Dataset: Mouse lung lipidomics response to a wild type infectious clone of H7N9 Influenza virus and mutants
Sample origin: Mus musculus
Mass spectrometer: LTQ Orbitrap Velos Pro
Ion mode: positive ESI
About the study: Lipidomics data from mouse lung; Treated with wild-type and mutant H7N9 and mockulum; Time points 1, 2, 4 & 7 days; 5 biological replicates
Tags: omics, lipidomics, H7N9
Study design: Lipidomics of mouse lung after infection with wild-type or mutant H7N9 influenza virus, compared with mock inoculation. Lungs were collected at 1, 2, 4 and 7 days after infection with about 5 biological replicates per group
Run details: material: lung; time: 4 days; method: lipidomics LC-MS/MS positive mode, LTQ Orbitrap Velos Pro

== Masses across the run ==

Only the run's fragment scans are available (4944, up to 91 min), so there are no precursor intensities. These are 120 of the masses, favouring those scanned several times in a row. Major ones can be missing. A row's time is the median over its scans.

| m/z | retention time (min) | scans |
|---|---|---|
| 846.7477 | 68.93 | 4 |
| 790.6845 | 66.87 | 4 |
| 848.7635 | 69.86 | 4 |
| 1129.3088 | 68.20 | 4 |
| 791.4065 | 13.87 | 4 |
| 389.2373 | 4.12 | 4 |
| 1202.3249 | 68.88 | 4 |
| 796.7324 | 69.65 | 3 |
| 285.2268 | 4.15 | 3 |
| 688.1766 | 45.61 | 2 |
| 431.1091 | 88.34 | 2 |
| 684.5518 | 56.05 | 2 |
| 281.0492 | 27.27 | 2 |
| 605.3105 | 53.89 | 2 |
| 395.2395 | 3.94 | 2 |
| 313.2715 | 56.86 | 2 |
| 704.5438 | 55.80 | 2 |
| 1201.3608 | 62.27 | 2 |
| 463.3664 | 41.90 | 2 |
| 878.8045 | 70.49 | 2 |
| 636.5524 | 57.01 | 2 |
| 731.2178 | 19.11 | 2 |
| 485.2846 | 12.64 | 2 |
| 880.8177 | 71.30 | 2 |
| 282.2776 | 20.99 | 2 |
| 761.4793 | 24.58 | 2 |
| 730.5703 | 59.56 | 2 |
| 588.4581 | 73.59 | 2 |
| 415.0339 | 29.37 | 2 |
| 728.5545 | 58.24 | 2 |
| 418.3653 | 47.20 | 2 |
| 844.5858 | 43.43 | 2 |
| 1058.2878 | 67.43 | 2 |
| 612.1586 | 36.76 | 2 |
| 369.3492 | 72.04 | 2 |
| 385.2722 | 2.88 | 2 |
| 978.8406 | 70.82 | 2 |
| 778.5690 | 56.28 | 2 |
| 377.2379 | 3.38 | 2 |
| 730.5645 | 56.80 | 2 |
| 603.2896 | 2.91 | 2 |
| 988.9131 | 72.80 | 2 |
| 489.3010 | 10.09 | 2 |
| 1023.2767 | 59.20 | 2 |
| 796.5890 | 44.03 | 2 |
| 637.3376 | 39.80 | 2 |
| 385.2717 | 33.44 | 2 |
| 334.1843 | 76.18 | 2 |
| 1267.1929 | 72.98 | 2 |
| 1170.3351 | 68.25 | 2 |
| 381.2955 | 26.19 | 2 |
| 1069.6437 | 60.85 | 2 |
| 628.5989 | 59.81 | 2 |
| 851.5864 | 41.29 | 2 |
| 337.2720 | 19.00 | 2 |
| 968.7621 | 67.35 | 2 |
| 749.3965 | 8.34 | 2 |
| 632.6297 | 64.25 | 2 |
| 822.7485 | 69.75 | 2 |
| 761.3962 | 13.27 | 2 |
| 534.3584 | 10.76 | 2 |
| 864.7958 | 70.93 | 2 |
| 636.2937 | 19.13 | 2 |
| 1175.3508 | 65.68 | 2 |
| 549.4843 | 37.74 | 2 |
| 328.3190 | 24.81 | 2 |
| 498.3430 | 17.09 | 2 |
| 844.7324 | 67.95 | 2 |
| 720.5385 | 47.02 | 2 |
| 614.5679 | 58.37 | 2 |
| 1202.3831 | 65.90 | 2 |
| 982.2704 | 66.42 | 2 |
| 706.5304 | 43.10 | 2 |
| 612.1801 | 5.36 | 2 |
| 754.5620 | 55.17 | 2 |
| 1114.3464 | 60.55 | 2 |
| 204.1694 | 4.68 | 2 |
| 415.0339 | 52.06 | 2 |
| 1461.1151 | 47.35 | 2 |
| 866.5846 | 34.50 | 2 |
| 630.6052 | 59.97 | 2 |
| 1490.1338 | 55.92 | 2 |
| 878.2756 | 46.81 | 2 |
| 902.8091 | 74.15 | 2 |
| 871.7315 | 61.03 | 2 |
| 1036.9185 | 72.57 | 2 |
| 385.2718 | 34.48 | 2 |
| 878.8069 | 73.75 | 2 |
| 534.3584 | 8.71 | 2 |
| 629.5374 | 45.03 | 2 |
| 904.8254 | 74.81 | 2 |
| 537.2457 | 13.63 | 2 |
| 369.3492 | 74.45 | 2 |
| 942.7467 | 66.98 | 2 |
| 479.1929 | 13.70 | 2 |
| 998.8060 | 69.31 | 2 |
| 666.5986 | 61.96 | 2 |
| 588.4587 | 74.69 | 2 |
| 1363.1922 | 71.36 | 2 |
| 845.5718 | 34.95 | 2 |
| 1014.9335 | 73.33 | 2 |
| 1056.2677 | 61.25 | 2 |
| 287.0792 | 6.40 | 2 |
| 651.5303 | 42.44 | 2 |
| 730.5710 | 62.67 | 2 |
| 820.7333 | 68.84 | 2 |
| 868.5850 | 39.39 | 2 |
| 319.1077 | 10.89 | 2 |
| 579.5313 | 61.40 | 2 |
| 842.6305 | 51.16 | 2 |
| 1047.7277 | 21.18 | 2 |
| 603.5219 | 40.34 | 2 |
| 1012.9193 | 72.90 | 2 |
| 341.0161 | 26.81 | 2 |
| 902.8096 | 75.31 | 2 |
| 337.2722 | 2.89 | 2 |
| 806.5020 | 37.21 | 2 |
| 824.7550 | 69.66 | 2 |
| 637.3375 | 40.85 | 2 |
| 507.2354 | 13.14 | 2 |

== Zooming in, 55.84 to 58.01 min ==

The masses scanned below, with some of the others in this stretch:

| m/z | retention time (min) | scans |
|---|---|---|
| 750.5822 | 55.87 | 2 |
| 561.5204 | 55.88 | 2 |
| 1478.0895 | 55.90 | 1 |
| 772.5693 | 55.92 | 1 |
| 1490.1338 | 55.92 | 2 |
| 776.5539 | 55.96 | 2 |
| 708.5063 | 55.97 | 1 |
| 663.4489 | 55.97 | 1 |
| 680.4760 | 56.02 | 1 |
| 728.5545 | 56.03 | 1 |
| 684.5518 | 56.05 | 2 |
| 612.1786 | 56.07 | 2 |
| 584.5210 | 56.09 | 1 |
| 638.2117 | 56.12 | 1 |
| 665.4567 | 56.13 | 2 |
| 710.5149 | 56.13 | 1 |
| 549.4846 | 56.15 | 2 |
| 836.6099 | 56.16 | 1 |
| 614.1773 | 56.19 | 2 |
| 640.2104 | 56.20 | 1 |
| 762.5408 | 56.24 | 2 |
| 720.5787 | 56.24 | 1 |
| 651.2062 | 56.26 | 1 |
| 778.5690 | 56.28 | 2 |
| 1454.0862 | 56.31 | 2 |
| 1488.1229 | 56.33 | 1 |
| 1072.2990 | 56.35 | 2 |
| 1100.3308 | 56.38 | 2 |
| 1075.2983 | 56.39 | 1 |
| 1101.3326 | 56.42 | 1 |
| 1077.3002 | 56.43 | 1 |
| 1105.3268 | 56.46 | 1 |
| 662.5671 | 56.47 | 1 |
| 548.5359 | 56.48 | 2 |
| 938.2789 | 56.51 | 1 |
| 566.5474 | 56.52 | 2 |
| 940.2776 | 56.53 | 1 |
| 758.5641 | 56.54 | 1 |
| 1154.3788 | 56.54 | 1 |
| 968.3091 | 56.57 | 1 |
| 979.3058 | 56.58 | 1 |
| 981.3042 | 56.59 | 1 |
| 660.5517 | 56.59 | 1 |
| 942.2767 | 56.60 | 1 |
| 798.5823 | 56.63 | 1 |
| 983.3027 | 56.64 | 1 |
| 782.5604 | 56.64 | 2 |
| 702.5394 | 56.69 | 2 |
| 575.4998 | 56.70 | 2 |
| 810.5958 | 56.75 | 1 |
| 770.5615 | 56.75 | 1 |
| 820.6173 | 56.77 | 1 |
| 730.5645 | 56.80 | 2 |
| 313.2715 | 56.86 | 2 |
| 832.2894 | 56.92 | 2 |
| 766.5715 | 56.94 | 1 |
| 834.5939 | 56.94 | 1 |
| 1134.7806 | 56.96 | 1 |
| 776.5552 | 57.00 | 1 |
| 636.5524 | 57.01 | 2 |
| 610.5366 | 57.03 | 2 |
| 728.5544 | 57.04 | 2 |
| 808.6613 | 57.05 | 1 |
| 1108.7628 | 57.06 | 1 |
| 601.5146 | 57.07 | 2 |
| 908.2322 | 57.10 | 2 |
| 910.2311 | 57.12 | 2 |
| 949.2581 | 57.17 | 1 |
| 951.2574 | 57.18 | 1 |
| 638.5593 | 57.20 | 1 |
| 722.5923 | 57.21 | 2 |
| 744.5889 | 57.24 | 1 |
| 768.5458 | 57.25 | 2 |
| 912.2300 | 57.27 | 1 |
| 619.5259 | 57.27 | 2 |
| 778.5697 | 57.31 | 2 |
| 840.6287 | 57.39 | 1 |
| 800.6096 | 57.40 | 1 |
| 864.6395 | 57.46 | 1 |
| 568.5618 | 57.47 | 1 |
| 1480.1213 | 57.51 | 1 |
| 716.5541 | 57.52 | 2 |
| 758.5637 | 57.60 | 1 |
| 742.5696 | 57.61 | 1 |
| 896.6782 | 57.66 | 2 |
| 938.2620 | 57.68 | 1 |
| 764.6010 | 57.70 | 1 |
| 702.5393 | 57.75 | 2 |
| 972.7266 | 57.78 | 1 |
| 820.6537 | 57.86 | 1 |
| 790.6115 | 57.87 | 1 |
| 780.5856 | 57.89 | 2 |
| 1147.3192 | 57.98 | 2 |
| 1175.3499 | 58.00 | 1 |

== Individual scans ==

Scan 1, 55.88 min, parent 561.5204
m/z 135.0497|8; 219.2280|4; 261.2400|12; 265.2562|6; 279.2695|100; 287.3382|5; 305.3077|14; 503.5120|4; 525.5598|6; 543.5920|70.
Ion formula probably C37H69O3+. This scan alone may not settle the call.

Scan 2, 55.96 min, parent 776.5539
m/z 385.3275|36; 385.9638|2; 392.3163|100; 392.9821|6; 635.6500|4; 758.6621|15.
Composition C45H79NO7P+; not identified further. This scan alone may not settle the call.

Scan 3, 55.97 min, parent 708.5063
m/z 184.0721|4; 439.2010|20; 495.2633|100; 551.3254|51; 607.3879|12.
Tentative formulas, best first: C44H71NO4P+ 0.12.

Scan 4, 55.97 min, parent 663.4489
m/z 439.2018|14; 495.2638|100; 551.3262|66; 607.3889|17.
Likely Tris(2,4-di-tert-butylphenyl)phosphate, CC(C)(C)c1ccc(OP(=O)(Oc2ccc(C(C)(C)C)cc2C(C)(C)C)Oc2ccc(C(C)(C)C)cc2C(C)(C)C)c(C(C)(C)C)c1 (C42H63O4P, [M+H]+). Estimated probability 0.80. Likely class: Organic phosphoric acids and derivatives.
Ranked candidates for C42H63O4P [M+H]+:
- Tris(2,4-di-tert-butylphenyl)phosphate, CC(C)(C)c1ccc(OP(=O)(Oc2ccc(C(C)(C)C)cc2C(C)(C)C)Oc2ccc(C(C)(C)C)cc2C(C)(C)C)c(C(C)(C)C)c1: 80%
- tris(3,5-ditert-butylphenyl) phosphate, CC(C)(C)c1cc(OP(=O)(Oc2cc(C(C)(C)C)cc(C(C)(C)C)c2)Oc2cc(C(C)(C)C)cc(C(C)(C)C)c2)cc(C(C)(C)C)c1: 4%
- not listed: 16%
Fragment ions:
- m/z 439.2018 C26H32O4P+
- m/z 495.2638 C30H40O4P+ (C12H24 lost)
- m/z 551.3262 C34H48O4P+ (C8H16 lost)
- m/z 607.3889 C38H56O4P+ (C4H8 lost)

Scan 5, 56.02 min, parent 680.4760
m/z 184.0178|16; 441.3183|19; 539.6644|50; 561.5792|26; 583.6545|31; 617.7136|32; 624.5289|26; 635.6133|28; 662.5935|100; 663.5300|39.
Ion formula probably C42H67NO4P+. Another ion of the same compound would help confirm this. Some main peaks are unassigned, so the spectrum may be mixed.

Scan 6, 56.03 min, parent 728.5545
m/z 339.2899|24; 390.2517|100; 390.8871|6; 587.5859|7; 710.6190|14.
Ion formula probably C41H79NO7P+. Estimated probability 0.77. Likely class: Glycerophospholipids.
Fragment ions:
- m/z 339.2899 C24H37N+•

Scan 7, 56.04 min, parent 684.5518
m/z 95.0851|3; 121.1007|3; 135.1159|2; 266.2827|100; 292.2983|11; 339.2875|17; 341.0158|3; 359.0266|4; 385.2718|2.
Ion formula probably C43H74NO5+. Estimated probability 0.76.
Fragment ions:
- m/z 266.2827 C18H36N+
- m/z 292.2983 C20H38N+
- m/z 339.2875 C21H39O3+

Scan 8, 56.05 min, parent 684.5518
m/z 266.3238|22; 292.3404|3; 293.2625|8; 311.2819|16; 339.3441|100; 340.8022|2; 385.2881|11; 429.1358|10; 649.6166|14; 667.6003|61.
Ion formula probably C43H74NO5+. This scan alone may not settle the call. Some main peaks are unassigned, so the spectrum may be mixed.

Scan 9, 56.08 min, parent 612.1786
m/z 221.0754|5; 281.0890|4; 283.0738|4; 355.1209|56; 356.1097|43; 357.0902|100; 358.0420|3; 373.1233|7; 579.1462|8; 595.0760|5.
Tentative formulas, best first: C29H30N3O12+ 0.15.

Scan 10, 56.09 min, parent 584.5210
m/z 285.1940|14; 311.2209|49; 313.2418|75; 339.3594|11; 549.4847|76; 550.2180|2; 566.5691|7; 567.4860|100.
Ion formula probably C35H70NO5+. This scan alone may not settle the call.

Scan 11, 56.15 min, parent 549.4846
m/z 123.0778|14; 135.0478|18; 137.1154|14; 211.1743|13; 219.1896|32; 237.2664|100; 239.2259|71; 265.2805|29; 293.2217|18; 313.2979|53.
Composition C35H65O4+; not identified further. This scan alone may not settle the call. Some main peaks are unassigned, so the spectrum may be mixed.

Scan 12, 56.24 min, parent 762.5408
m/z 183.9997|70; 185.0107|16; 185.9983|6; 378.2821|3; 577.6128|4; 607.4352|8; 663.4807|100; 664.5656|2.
Ion formula probably C44H77NO7P+. This scan alone may not settle the call.

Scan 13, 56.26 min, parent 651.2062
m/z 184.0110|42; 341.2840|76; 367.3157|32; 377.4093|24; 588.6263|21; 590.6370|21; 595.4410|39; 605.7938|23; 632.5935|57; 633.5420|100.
Not annotated.

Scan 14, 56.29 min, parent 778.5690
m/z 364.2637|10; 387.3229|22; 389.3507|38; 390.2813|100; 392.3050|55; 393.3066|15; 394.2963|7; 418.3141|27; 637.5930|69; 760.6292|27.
Ion formula probably C45H81NO7P+.

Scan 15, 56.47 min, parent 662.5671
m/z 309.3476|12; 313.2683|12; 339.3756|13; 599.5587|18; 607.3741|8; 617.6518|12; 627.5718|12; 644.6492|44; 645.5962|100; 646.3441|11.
Ion formula probably C41H76NO5+. Some main peaks are unassigned, so the spectrum may be mixed.

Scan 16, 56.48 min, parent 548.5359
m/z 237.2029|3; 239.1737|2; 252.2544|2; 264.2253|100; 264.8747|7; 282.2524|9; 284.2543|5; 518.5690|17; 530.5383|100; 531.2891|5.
Composition C36H70NO2+; not identified further. This scan alone may not settle the call. Some main peaks are unassigned, so the spectrum may be mixed.

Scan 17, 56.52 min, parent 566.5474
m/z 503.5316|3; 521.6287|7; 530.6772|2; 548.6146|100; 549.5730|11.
Ion formula probably C36H72NO3+. This scan alone may not settle the call. Some main peaks are unassigned, so the spectrum may be mixed.

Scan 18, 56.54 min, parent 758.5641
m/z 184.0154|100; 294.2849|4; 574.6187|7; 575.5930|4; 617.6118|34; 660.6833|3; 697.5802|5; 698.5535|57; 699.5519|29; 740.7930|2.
Likely the lipid PC 34:2 (C42H80NO8P, [M+H]+). This scan alone may not settle the call. Estimated probability 0.80.
Fragment ions:
- m/z 184.0154 C7H7NO3P+

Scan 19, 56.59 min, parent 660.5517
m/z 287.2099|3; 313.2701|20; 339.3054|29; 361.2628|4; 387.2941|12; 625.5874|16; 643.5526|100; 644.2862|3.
Ion formula probably C41H74NO5+. Estimated probability 0.78. Likely class: Glycerolipids. This scan alone may not settle the call.
Fragment ions:
- m/z 643.5526 C41H73NO4+•

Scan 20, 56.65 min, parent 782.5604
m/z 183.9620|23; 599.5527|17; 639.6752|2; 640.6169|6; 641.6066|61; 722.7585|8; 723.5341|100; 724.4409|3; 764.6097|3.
Composition C42H82NNaO8P+; not identified further. This scan alone may not settle the call.

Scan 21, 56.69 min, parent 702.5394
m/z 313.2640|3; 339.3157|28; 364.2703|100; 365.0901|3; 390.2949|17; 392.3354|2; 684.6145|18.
Ion formula probably C39H77NO7P+. This scan alone may not settle the call.

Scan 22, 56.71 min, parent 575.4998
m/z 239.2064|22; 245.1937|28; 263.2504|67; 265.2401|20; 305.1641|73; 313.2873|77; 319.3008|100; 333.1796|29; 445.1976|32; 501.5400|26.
Ion formula probably C37H67O4+. Some main peaks are unassigned, so the spectrum may be mixed.

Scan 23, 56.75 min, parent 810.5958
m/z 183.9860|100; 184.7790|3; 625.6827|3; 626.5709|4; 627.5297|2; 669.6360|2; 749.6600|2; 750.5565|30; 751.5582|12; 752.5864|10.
Ion formula probably C46H85NO8P+.

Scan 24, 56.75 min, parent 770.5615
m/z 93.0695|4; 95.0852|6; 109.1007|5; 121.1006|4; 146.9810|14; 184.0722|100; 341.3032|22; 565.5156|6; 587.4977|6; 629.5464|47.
Ion formula probably C43H81NO8P+. This scan alone may not settle the call. Estimated probability 0.55.
Fragment ions:
- m/z 95.0852 C7H11+
- m/z 109.1007 C8H13+
- m/z 184.0722 C5H15NO4P+
- m/z 341.3032 C21H41O3+
- m/z 565.5156 C36H69O4+
- m/z 629.5464 C41H73O4+ (C2H8NO4P lost)

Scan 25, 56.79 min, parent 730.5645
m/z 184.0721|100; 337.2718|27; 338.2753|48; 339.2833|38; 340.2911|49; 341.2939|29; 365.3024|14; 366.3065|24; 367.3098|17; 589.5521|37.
Unassigned.

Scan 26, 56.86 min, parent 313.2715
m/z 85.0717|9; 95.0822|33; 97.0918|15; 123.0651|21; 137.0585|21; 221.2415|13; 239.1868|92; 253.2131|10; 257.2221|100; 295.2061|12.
Composition C19H37O3+; not identified further. This scan alone may not settle the call. Some main peaks are unassigned, so the spectrum may be mixed.

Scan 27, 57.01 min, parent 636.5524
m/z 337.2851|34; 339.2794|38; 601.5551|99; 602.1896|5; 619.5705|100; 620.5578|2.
Reads as inorganic or metal-containing ion. Estimated probability 0.80.

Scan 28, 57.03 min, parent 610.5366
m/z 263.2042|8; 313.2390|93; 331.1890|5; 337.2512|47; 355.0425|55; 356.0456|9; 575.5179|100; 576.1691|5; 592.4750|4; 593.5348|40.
Ion formula probably C37H72NO5+. Some main peaks are unassigned, so the spectrum may be mixed.

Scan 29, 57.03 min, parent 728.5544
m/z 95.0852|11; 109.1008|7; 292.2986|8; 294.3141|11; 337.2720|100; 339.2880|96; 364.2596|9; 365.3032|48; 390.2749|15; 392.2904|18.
C41H79NO7P+; most likely C41H78NO7P as [M+H]+. No structure assigned. Estimated probability 1.00. Likely class: Glycerophospholipids.
Fragment ions:
- m/z 95.0852 C7H11+
- m/z 109.1008 C8H13+
- m/z 292.2986 C20H38N+
- m/z 294.3141 C20H40N+
- m/z 337.2720 C21H37O3+
- m/z 339.2880 C21H39O3+
- m/z 364.2596 C18H39NO4P+
- m/z 365.3032 C23H41O3+
- m/z 390.2749 C20H41NO4P+
- m/z 392.2904 C20H43NO4P+

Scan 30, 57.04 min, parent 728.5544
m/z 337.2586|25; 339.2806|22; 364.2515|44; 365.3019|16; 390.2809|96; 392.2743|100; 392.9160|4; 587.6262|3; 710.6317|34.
Ion formula probably C41H79NO7P+.

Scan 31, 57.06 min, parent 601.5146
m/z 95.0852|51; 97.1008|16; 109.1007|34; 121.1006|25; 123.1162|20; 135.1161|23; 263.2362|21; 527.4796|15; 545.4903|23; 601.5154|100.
Ion formula probably C39H69O4+. Estimated probability 0.85.
Fragment ions:
- m/z 95.0852 C7H11+
- m/z 97.1008 C7H13+
- m/z 109.1007 C8H13+
- m/z 121.1006 C9H13+
- m/z 123.1162 C9H15+
- m/z 135.1161 C10H15+
- m/z 263.2362 C18H31O+
- m/z 527.4796 C36H63O2+ (C3H6O2 lost)
- m/z 545.4903 C36H65O3+ (C3H4O lost)
- m/z 601.5154 precursor

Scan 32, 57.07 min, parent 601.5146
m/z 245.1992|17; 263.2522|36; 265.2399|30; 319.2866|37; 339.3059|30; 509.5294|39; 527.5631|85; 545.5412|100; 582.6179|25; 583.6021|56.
Ion formula probably C39H69O4+. This scan alone may not settle the call. Some main peaks are unassigned, so the spectrum may be mixed.

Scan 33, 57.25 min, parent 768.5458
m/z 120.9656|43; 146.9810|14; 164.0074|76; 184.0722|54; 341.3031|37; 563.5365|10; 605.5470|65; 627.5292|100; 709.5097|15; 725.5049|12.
Composition C41H80NNaO8P+; not identified further. Estimated probability 0.97. Likely class: Glycerophospholipids.
Fragment ions:
- m/z 146.9810 C2H5NaO4P+
- m/z 164.0074 C2H8NNaO4P+
- m/z 341.3031 C21H41O3+
- m/z 627.5292 C39H72NaO4+ (C2H8NO4P lost)
- m/z 709.5097 C39H75NaO7P+ (C2H5NO lost)
- m/z 725.5049 C39H75NaO8P+ (C2H5N lost)

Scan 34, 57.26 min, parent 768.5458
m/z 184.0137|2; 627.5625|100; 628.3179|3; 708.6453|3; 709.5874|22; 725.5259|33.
Composition C41H80NNaO8P+; not identified further. This scan alone may not settle the call.

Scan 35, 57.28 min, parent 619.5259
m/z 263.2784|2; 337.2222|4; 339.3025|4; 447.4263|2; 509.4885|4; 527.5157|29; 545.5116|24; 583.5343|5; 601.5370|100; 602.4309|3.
Reads as inorganic or metal-containing ion. Estimated probability 0.80.

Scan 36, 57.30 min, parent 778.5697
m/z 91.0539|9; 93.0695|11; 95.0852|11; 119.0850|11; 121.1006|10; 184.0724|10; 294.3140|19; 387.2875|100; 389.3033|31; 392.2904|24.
Composition C45H81NO7P+; not identified further. Estimated probability 1.00. Likely class: Glycerophospholipids.
Fragment ions:
- m/z 91.0539 C7H7+
- m/z 93.0695 C7H9+
- m/z 95.0852 C7H11+
- m/z 119.0850 C9H11+
- m/z 121.1006 C9H13+
- m/z 184.0724 C5H15NO4P+
- m/z 294.3140 C20H40N+
- m/z 387.2875 C25H39O3+
- m/z 389.3033 C25H41O3+
- m/z 392.2904 C20H43NO4P+

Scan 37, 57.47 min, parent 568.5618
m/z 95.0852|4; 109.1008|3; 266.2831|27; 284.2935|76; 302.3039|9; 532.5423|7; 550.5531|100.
C36H74NO3+; most likely C36H73NO3 as [M+H]+. No structure assigned. Estimated probability 1.00. Likely class: Sphingolipids.
Fragment ions:
- m/z 266.2831 C18H36N+
- m/z 284.2935 C18H38NO+
- m/z 302.3039 C18H40NO2+
- m/z 532.5423 C36H70NO+ (2 H2O lost)
- m/z 550.5531 C36H72NO2+ (H2O lost)

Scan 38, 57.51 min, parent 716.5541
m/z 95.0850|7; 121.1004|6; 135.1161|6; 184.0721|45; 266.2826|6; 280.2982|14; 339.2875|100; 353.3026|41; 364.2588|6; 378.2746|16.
C40H79NO7P+; most likely C40H78NO7P as [M+H]+. No structure assigned. Estimated probability 0.99. Likely class: Glycerophospholipids.
Fragment ions:
- m/z 95.0850 C7H11+
- m/z 121.1004 C9H13+
- m/z 135.1161 C10H15+
- m/z 184.0721 C5H15NO4P+
- m/z 266.2826 C18H36N+
- m/z 280.2982 C19H38N+
- m/z 339.2875 C21H39O3+
- m/z 353.3026 C22H41O3+
- m/z 364.2588 C18H39NO4P+
- m/z 378.2746 C19H41NO4P+

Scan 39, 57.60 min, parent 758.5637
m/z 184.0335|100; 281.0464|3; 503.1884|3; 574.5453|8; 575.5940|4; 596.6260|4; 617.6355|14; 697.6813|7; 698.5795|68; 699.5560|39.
Ion formula probably C42H81NO8P+. This scan alone may not settle the call.

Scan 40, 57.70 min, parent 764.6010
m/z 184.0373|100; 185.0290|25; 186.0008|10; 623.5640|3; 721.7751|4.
Ion formula probably C42H85NO8P+. What was isolated is the M+2 isotope of that ion.

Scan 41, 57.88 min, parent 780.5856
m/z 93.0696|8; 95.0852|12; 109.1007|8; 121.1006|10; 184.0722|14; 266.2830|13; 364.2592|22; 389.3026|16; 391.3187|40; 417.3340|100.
Composition C45H83NO7P+; not identified further. Estimated probability 0.98. Likely class: Glycerophospholipids.
Fragment ions:
- m/z 93.0696 C7H9+
- m/z 95.0852 C7H11+
- m/z 109.1007 C8H13+
- m/z 121.1006 C9H13+
- m/z 184.0722 C5H15NO4P+
- m/z 266.2830 C18H36N+
- m/z 364.2592 C18H39NO4P+
- m/z 389.3026 C25H41O3+
- m/z 391.3187 C25H43O3+
- m/z 417.3340 C27H45O3+

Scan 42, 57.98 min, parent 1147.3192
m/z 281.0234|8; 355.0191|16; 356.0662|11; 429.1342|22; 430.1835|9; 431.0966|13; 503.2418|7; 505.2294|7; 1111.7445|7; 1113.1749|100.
Ion formula probably C54H60NaO26+. Some main peaks are unassigned, so the spectrum may be mixed.

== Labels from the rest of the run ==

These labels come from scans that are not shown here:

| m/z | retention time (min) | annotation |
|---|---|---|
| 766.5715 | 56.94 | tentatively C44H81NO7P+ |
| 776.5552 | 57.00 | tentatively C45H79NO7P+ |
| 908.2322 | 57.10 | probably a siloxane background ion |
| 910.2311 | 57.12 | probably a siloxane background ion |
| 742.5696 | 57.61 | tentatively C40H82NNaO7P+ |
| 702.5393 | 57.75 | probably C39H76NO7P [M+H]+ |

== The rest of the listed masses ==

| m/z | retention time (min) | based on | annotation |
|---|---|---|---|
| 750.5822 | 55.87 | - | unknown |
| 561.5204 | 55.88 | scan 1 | tentatively C37H69O3+ |
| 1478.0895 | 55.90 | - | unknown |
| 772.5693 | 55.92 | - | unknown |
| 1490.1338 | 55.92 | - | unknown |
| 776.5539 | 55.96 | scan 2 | probably C45H79NO7P+ |
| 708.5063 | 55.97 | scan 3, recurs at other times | unknown (perhaps background, or a peak's tail) |
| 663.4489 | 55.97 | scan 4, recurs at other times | likely Tris(2,4-di-tert-butylphenyl)phosphate, C42H63O4P [M+H]+, usually a lab contaminant (perhaps background, or a peak's tail) |
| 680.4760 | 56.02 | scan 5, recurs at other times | tentatively C42H67NO4P+ (the spectrum may be mixed) (perhaps background, or a peak's tail) |
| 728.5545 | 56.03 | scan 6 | tentatively C41H79NO7P+ |
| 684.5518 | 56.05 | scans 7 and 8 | tentatively C43H74NO5+ |
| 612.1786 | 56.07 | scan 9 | unknown |
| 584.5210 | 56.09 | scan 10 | tentatively C35H70NO5+ |
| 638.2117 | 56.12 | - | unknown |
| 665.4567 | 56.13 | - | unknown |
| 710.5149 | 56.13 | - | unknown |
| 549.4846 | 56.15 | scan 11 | probably C35H65O4+ (the spectrum may be mixed) |
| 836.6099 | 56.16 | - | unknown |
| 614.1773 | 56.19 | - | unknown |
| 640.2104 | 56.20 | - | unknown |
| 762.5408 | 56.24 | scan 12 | tentatively C44H77NO7P+ |
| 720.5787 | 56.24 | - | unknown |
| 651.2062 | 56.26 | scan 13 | unknown |
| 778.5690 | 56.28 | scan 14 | tentatively C45H81NO7P+ |
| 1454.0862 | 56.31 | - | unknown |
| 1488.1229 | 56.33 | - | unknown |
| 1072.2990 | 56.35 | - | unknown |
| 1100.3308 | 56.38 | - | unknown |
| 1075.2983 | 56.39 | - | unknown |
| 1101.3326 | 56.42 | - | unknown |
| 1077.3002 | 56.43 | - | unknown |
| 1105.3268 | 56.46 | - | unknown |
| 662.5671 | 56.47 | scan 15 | tentatively C41H76NO5+ (the spectrum may be mixed) |
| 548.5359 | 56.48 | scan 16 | probably C36H70NO2+ (the spectrum may be mixed) |
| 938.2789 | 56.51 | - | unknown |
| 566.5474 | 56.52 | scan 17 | tentatively C36H72NO3+ (the spectrum may be mixed) |
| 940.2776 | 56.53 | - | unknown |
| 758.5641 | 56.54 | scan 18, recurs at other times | likely PC 34:2, C42H80NO8P [M+H]+ (perhaps background, or a peak's tail) |
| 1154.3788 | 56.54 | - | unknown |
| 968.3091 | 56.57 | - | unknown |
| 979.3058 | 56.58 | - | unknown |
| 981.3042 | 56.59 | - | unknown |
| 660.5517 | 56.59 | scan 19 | tentatively C41H74NO5+ |
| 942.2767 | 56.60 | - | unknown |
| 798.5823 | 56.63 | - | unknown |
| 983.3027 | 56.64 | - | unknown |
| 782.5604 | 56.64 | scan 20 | probably C42H82NNaO8P+ |
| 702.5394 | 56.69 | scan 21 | tentatively C39H77NO7P+ |
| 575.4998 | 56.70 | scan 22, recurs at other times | tentatively C37H67O4+ (the spectrum may be mixed) (perhaps background, or a peak's tail) |
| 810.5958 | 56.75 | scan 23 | tentatively C46H85NO8P+ |
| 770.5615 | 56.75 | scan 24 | tentatively C43H81NO8P+ |
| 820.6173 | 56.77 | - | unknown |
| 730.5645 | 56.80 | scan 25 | unknown |
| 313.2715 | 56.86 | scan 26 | probably C19H37O3+ (the spectrum may be mixed) |
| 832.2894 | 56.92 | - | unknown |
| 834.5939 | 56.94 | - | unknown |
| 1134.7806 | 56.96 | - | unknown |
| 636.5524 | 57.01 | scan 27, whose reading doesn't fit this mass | unknown |
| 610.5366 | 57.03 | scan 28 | tentatively C37H72NO5+ (the spectrum may be mixed) |
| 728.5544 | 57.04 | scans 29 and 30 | probably C41H78NO7P [M+H]+ |
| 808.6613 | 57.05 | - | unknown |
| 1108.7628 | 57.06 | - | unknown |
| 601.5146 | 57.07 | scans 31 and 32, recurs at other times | tentatively C39H69O4+ (perhaps background, or a peak's tail) |
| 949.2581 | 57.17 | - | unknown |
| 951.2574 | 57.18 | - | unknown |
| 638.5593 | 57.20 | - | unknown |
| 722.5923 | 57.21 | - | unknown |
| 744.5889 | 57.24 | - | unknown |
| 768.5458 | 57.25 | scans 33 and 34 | C41H80NNaO8P+ |
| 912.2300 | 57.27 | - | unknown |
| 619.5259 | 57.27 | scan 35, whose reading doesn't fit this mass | unknown |
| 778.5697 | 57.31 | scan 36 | C45H81NO7P+ |
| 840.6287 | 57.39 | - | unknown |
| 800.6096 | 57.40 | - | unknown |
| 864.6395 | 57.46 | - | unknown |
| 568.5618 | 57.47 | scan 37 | probably C36H73NO3 [M+H]+ |
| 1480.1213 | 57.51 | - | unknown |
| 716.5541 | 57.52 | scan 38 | probably C40H78NO7P [M+H]+ |
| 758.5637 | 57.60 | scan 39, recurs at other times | tentatively C42H81NO8P+ (perhaps background, or a peak's tail) |
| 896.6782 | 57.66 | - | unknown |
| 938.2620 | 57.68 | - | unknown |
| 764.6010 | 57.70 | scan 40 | perhaps an isotope peak of C42H85NO8P+ |
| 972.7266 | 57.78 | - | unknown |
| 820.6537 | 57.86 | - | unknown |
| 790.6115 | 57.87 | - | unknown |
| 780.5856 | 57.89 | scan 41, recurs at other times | C45H83NO7P+ (perhaps background, or a peak's tail) |
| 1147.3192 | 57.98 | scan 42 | tentatively C54H60NaO26+ (the spectrum may be mixed) |
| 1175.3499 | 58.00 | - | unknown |